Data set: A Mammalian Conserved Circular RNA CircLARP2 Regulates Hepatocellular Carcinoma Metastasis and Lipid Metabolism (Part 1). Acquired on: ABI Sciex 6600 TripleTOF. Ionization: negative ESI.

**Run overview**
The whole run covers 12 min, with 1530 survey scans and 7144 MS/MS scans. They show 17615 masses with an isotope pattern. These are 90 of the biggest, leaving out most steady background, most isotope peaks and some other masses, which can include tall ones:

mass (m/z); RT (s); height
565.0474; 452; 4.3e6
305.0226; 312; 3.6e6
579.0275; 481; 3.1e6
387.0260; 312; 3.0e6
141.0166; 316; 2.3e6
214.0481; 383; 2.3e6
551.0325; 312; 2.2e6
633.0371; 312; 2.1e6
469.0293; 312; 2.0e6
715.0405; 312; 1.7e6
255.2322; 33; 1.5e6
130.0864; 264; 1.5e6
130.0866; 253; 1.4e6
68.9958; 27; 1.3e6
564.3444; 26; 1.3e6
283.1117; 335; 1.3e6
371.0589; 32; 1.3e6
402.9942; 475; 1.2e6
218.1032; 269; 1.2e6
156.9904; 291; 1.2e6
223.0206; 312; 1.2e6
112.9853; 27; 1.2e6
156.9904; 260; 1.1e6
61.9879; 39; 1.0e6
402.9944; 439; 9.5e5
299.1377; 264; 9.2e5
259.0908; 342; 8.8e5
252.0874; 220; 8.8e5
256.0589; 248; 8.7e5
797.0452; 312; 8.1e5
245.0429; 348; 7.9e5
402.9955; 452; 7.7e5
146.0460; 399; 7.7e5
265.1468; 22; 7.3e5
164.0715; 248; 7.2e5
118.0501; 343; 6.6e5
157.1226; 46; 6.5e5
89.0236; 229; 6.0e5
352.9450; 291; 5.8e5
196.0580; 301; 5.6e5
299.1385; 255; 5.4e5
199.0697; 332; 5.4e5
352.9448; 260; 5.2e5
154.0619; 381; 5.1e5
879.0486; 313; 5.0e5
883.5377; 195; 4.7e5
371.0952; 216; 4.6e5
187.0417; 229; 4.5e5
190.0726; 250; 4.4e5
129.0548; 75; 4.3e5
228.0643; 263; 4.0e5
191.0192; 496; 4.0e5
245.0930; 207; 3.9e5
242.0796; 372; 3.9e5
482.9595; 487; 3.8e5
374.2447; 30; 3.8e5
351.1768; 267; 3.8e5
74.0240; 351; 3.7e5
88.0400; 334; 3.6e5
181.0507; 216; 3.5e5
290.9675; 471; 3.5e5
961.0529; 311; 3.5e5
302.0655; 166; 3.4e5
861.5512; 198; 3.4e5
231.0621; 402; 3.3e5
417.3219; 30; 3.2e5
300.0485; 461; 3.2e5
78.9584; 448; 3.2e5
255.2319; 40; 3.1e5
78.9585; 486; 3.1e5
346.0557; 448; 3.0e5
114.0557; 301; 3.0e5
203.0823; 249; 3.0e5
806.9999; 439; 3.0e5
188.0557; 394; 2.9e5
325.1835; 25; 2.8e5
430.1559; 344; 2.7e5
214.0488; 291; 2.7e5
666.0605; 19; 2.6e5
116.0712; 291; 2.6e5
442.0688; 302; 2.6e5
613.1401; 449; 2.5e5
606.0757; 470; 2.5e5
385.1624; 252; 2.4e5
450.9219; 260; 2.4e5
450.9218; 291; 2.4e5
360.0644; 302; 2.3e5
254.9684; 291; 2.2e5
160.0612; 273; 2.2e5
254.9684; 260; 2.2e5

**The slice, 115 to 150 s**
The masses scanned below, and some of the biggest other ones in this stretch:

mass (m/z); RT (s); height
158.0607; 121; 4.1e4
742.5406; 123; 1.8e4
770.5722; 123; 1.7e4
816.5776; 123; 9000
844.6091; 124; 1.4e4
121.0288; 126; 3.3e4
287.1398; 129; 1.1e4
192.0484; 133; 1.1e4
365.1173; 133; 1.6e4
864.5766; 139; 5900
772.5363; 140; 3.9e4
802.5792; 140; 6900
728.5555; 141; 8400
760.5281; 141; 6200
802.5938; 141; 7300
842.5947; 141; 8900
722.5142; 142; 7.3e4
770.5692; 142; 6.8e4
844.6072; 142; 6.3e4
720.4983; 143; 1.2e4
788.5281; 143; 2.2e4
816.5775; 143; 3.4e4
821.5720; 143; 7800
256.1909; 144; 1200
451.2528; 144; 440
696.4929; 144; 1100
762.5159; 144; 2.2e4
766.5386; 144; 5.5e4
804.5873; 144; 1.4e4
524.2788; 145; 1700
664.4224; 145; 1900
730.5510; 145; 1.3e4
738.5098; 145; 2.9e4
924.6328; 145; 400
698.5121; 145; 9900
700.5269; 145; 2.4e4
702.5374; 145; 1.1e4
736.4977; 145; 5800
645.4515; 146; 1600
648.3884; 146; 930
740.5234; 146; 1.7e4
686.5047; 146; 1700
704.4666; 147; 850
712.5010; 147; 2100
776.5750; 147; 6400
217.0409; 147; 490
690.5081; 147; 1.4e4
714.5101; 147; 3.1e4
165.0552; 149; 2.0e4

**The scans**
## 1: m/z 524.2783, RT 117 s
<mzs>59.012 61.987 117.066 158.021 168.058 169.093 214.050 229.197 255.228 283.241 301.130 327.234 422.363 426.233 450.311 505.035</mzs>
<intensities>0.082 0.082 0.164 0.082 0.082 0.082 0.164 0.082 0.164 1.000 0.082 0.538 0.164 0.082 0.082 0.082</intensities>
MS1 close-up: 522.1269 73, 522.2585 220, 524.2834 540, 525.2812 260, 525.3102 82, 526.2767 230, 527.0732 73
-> LPE 22:6, C27H44NO7P, [M-H]-; lysophosphatidylethanolamine by its class-specific fragments. The chain is known only by its carbons and double bonds.
Peak formulas, by exact mass: 158.021 C2H9NO5P- | 229.197 C17H25- | 283.241 C21H31- | 327.234 C22H31O2- (loss of C5H12NO5P)

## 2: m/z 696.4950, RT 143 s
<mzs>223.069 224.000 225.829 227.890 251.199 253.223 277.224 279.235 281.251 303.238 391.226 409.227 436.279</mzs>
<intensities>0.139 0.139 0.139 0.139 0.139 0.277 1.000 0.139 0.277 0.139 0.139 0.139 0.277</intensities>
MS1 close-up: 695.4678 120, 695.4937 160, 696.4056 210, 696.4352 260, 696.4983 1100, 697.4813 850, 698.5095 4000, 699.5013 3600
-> Composition C39H71NO7P-; not identified further. This scan alone may not settle the call.

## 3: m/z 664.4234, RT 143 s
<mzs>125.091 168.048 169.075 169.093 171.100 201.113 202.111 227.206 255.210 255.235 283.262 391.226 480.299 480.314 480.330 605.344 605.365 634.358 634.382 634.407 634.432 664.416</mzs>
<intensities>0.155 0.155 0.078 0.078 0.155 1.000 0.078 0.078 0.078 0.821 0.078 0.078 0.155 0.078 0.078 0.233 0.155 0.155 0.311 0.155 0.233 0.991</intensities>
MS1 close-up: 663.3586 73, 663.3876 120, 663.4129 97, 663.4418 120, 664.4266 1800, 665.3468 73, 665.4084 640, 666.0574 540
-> Tentatively CCCCCCCCCCCCCCCC(=O)OCC(COP(=O)(O)OCCN(C)C)OC(=O)CCCCCCCC(=O)OC or a related isomer (C33H64NO10P, [M-H]-). Confidence 0.50.
Peak formulas, by exact mass: 201.113 C10H17O4- | 255.210 C19H27- | 283.262 C18H35O2- | 391.226 C19H36O6P- | 605.344 C30H54O10P- (loss of C3H9N) | 605.365 C30H56NO9P-• | 634.382 C32H59O10P-• | 634.407 C32H61NO9P- (loss of CH2O) | 664.416 precursor

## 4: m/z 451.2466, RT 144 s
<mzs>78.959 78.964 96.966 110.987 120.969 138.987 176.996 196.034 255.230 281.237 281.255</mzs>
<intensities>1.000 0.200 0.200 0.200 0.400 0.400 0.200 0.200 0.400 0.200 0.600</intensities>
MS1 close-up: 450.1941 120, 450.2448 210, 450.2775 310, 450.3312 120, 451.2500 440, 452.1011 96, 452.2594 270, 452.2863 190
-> Ion formula probably C21H40O8P-.

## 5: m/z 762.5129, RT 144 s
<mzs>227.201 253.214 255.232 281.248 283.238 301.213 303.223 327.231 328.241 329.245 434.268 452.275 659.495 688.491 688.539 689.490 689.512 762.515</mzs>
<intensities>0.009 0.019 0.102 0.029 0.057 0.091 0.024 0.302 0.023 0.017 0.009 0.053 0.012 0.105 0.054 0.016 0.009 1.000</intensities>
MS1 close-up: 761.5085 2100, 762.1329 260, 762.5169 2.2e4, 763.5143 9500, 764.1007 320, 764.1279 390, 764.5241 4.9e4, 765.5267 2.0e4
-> Level 3: PE 16:0_22:6 | C43H74NO8P | [M-H]-.
Peak formulas, by exact mass: 255.232 C16H31O2- | 281.248 C18H33O2- | 452.275 C21H43NO7P- | 689.490 C41H70O6P- (loss of C2H3NO2) | 762.515 precursor

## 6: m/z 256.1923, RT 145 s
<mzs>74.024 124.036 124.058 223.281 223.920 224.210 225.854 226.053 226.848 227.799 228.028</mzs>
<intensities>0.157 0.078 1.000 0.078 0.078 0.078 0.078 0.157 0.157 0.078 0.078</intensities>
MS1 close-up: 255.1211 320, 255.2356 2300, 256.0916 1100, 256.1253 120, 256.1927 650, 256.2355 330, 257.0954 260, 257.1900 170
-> Ion formula probably C14H26NO3-. Much of the strong signal is not assigned to this ion. The spectrum may be mixed.

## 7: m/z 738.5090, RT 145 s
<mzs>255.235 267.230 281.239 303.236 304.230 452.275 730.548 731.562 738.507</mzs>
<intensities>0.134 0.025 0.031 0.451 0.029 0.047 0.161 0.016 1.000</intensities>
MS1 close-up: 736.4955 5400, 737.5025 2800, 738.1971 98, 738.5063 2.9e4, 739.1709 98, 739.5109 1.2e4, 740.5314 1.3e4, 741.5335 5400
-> phosphatidylethanolamine; PE 16:0_20:4; C41H74NO8P; [M-H]-.
Peak formulas, by exact mass: 255.235 C16H31O2- | 304.230 C19H30NO2- | 452.275 C21H43NO7P- | 738.507 precursor

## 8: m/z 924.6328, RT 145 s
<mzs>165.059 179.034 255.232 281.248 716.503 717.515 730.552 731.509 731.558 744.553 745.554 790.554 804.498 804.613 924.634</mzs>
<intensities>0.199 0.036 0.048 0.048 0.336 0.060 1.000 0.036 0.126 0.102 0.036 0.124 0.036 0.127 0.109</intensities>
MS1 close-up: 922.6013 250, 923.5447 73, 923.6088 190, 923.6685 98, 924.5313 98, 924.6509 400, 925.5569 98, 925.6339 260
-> Ion formula probably C51H91NO11P-. Confidence 0.57.
Peak formulas, by exact mass: 165.059 C12H7N-• | 255.232 C16H31O2- | 281.248 C18H33O2- | 804.613 C44H87NO9P- (loss of C7H4O2) | 924.634 precursor

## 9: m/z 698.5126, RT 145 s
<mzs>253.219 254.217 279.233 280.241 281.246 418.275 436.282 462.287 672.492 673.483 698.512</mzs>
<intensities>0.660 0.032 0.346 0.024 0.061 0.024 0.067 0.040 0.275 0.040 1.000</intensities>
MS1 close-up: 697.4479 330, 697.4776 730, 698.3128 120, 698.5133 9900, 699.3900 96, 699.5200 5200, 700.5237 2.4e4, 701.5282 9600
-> Likely formula C39H74NO7P ([M-H]-, ion C39H73NO7P-). Confidence 0.92.
Peak formulas, by exact mass: 253.219 C16H29O2- | 279.233 C18H31O2- | 281.246 C18H33O2- | 436.282 C21H43NO6P- | 672.492 C37H71NO7P- (loss of C2H2) | 698.512 precursor

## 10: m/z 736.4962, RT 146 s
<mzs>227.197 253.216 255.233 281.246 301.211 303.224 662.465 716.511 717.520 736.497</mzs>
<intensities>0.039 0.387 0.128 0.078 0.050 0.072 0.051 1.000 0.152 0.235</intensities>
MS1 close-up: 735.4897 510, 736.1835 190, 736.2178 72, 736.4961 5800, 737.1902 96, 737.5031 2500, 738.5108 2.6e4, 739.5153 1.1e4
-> Composition C41H71NO8P-; not identified further. This scan alone may not settle the call. Much of the strong signal is not assigned to this ion.

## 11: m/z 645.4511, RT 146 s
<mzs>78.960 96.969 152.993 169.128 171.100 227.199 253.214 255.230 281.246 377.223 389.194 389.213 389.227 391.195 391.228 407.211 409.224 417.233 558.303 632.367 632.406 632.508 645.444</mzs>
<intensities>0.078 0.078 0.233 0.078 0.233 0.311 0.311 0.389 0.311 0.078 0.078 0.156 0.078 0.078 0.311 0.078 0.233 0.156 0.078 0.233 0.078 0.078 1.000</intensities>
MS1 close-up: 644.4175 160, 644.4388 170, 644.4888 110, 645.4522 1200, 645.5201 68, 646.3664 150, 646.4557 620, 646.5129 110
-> Composition C35H66O8P-; not identified further.

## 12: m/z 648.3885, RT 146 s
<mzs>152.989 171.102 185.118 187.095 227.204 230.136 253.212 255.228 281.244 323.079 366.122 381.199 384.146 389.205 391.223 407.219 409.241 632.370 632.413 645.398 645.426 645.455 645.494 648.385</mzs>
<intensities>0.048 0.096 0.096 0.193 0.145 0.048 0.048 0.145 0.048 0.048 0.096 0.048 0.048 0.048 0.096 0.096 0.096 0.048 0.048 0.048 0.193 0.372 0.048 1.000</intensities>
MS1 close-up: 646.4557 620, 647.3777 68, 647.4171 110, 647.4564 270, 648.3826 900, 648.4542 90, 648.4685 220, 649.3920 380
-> Ion formula probably C32H59NO10P-.

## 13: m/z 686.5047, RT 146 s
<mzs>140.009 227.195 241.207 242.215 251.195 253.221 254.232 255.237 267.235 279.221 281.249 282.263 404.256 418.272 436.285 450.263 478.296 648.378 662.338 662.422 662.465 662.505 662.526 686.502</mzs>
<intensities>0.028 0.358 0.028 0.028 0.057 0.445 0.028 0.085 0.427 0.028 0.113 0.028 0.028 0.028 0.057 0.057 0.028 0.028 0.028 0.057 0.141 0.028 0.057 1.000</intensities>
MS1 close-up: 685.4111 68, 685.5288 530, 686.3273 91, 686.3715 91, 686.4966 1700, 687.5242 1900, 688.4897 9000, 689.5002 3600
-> Ion formula probably C38H71NO7P-. The selected precursor is its M+2 isotope peak.

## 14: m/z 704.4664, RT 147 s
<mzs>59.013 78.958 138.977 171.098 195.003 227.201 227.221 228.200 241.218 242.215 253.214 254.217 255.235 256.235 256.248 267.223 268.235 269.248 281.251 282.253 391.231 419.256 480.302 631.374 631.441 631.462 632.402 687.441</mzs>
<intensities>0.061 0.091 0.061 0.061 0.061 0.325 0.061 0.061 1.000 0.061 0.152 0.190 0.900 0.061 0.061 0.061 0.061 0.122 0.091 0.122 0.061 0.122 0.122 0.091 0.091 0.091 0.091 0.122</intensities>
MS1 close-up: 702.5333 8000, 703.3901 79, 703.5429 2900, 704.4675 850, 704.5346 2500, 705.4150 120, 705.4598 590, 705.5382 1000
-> Low-mass fragments fit 59.013 C2H3O2-. Formula: undetermined. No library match. The spectrum may be mixed.

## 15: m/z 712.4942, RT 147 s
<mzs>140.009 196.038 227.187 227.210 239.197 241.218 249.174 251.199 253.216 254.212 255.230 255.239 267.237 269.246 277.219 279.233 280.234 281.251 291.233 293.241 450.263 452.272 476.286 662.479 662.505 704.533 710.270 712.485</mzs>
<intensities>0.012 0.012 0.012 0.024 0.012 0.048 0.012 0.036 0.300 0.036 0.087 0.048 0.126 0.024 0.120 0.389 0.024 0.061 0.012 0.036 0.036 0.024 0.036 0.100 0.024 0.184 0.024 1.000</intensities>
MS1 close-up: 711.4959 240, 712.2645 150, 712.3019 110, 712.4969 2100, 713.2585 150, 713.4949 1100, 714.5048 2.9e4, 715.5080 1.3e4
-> Level 3: PE 16:1_18:2 | C39H72NO8P | [M-H]-.
Peak formulas, by exact mass: 241.218 C15H29O2- | 253.216 C16H29O2- | 254.212 C15H28NO2- | 279.233 C18H31O2- | 450.263 C21H41NO7P- | 662.479 C35H69NO8P- (loss of C4H2) | 712.485 precursor

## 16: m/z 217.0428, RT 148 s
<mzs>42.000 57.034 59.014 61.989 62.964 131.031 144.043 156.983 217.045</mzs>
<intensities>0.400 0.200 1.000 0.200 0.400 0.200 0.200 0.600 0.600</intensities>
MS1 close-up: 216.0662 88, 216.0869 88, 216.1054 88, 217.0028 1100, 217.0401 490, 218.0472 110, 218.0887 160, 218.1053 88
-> Low-mass fragments fit 59.014 C2H3O2-. Formula: undetermined. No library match. The spectrum may be mixed.

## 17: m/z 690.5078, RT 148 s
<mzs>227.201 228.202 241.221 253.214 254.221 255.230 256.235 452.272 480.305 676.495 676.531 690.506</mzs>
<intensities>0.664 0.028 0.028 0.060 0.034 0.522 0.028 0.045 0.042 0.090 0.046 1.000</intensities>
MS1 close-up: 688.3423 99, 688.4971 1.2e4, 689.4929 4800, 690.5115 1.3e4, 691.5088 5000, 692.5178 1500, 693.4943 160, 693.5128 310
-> Likely formula C37H74NO8P ([M-H]-, ion C37H73NO8P-). Confidence 0.97.
Peak formulas, by exact mass: 227.201 C14H27O2- | 676.495 C36H71NO8P- (loss of CH2) | 690.506 precursor
Possible structures for C37H74NO8P [M-H]- (probability): CCCCCCCCCCCCCCCC(=O)OCC(COP(=O)(O)OCCN(C)C)OC(=O)CCCCCCCCCCCCC: 0.17 | CCCCCCCCCCCCCCCC(=O)OC(COC(=O)CCCCCCCCCCCCC)COP(=O)(O)OCCCCN: 0.04 | CCCCCCCCCCCCCCC(=O)OCC(COP(=O)(O)OCCCCN)OC(=O)CCCCCCCCCCCCCC: 0.03 | CCCCCCCCCCCCCC(=O)OCC(COP(=O)(OCC)OCCN(C)C)OC(=O)CCCCCCCCCCCCC: 0.03 | something else: 0.73

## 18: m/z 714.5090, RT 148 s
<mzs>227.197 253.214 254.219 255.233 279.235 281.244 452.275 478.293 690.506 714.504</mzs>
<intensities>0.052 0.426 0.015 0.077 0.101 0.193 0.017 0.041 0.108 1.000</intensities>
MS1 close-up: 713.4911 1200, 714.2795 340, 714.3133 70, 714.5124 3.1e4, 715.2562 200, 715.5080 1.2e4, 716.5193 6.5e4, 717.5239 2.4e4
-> phosphatidylethanolamine; PE 16:0_18:2; C39H74NO8P; [M-H]-.
Peak formulas, by exact mass: 255.233 C16H31O2- | 478.293 C23H45NO7P- | 714.504 precursor

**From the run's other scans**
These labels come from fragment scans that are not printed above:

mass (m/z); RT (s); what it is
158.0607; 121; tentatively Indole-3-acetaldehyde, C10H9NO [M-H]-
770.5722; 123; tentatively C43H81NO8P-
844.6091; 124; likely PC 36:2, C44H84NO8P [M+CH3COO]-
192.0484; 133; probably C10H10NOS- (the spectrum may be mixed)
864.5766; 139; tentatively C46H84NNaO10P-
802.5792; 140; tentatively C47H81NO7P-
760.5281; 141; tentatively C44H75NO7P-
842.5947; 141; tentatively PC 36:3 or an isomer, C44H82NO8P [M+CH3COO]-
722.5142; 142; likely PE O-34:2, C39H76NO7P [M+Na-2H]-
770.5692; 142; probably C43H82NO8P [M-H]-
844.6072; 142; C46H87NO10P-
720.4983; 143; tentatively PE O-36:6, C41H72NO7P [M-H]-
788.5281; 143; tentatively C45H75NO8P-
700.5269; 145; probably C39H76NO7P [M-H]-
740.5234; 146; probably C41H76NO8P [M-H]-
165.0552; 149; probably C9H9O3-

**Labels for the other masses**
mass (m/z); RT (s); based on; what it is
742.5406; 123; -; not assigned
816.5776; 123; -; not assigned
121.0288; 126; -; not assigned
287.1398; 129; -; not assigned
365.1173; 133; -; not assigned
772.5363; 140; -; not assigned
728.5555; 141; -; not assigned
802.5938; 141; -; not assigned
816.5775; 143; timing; probably [M+HCOO]- of the molecule that gives 770.5692 (C43H82NO8P)
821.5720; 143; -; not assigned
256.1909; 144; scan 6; tentatively C14H26NO3- (the spectrum may be mixed)
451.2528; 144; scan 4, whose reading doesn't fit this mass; not assigned
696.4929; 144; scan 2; probably C39H71NO7P-
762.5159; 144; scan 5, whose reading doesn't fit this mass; not assigned
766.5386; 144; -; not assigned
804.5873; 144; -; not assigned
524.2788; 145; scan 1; LPE 22:6, C27H44NO7P [M-H]-
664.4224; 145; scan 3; tentatively CCCCCCCCCCCCCCCC(=O)OCC(COP(=O)(O)OCCN(C)C)OC(=O)CCCCCCCC(=O)OC or an isomer, C33H64NO10P [M-H]-
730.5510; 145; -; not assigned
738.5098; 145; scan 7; PE 16:0_20:4, C41H74NO8P [M-H]-
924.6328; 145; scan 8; tentatively C51H91NO11P-
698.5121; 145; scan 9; probably C39H74NO7P [M-H]-
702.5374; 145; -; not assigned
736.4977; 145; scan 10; probably C41H71NO8P- (the spectrum may be mixed)
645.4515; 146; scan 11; probably C35H66O8P-
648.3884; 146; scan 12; tentatively C32H59NO10P-
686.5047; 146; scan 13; perhaps an isotope peak of C38H71NO7P-
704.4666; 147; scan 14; not assigned
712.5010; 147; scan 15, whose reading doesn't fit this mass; not assigned
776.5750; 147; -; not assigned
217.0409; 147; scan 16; not assigned
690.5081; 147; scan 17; probably C37H74NO8P [M-H]-
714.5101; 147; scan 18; PE 16:0_18:2, C39H74NO8P [M-H]-

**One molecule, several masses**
- At 142 s, 2 masses probably come from one molecule, C43H82NO8P: 770.5692 [M-H]- and 816.5775 [M+HCOO]-.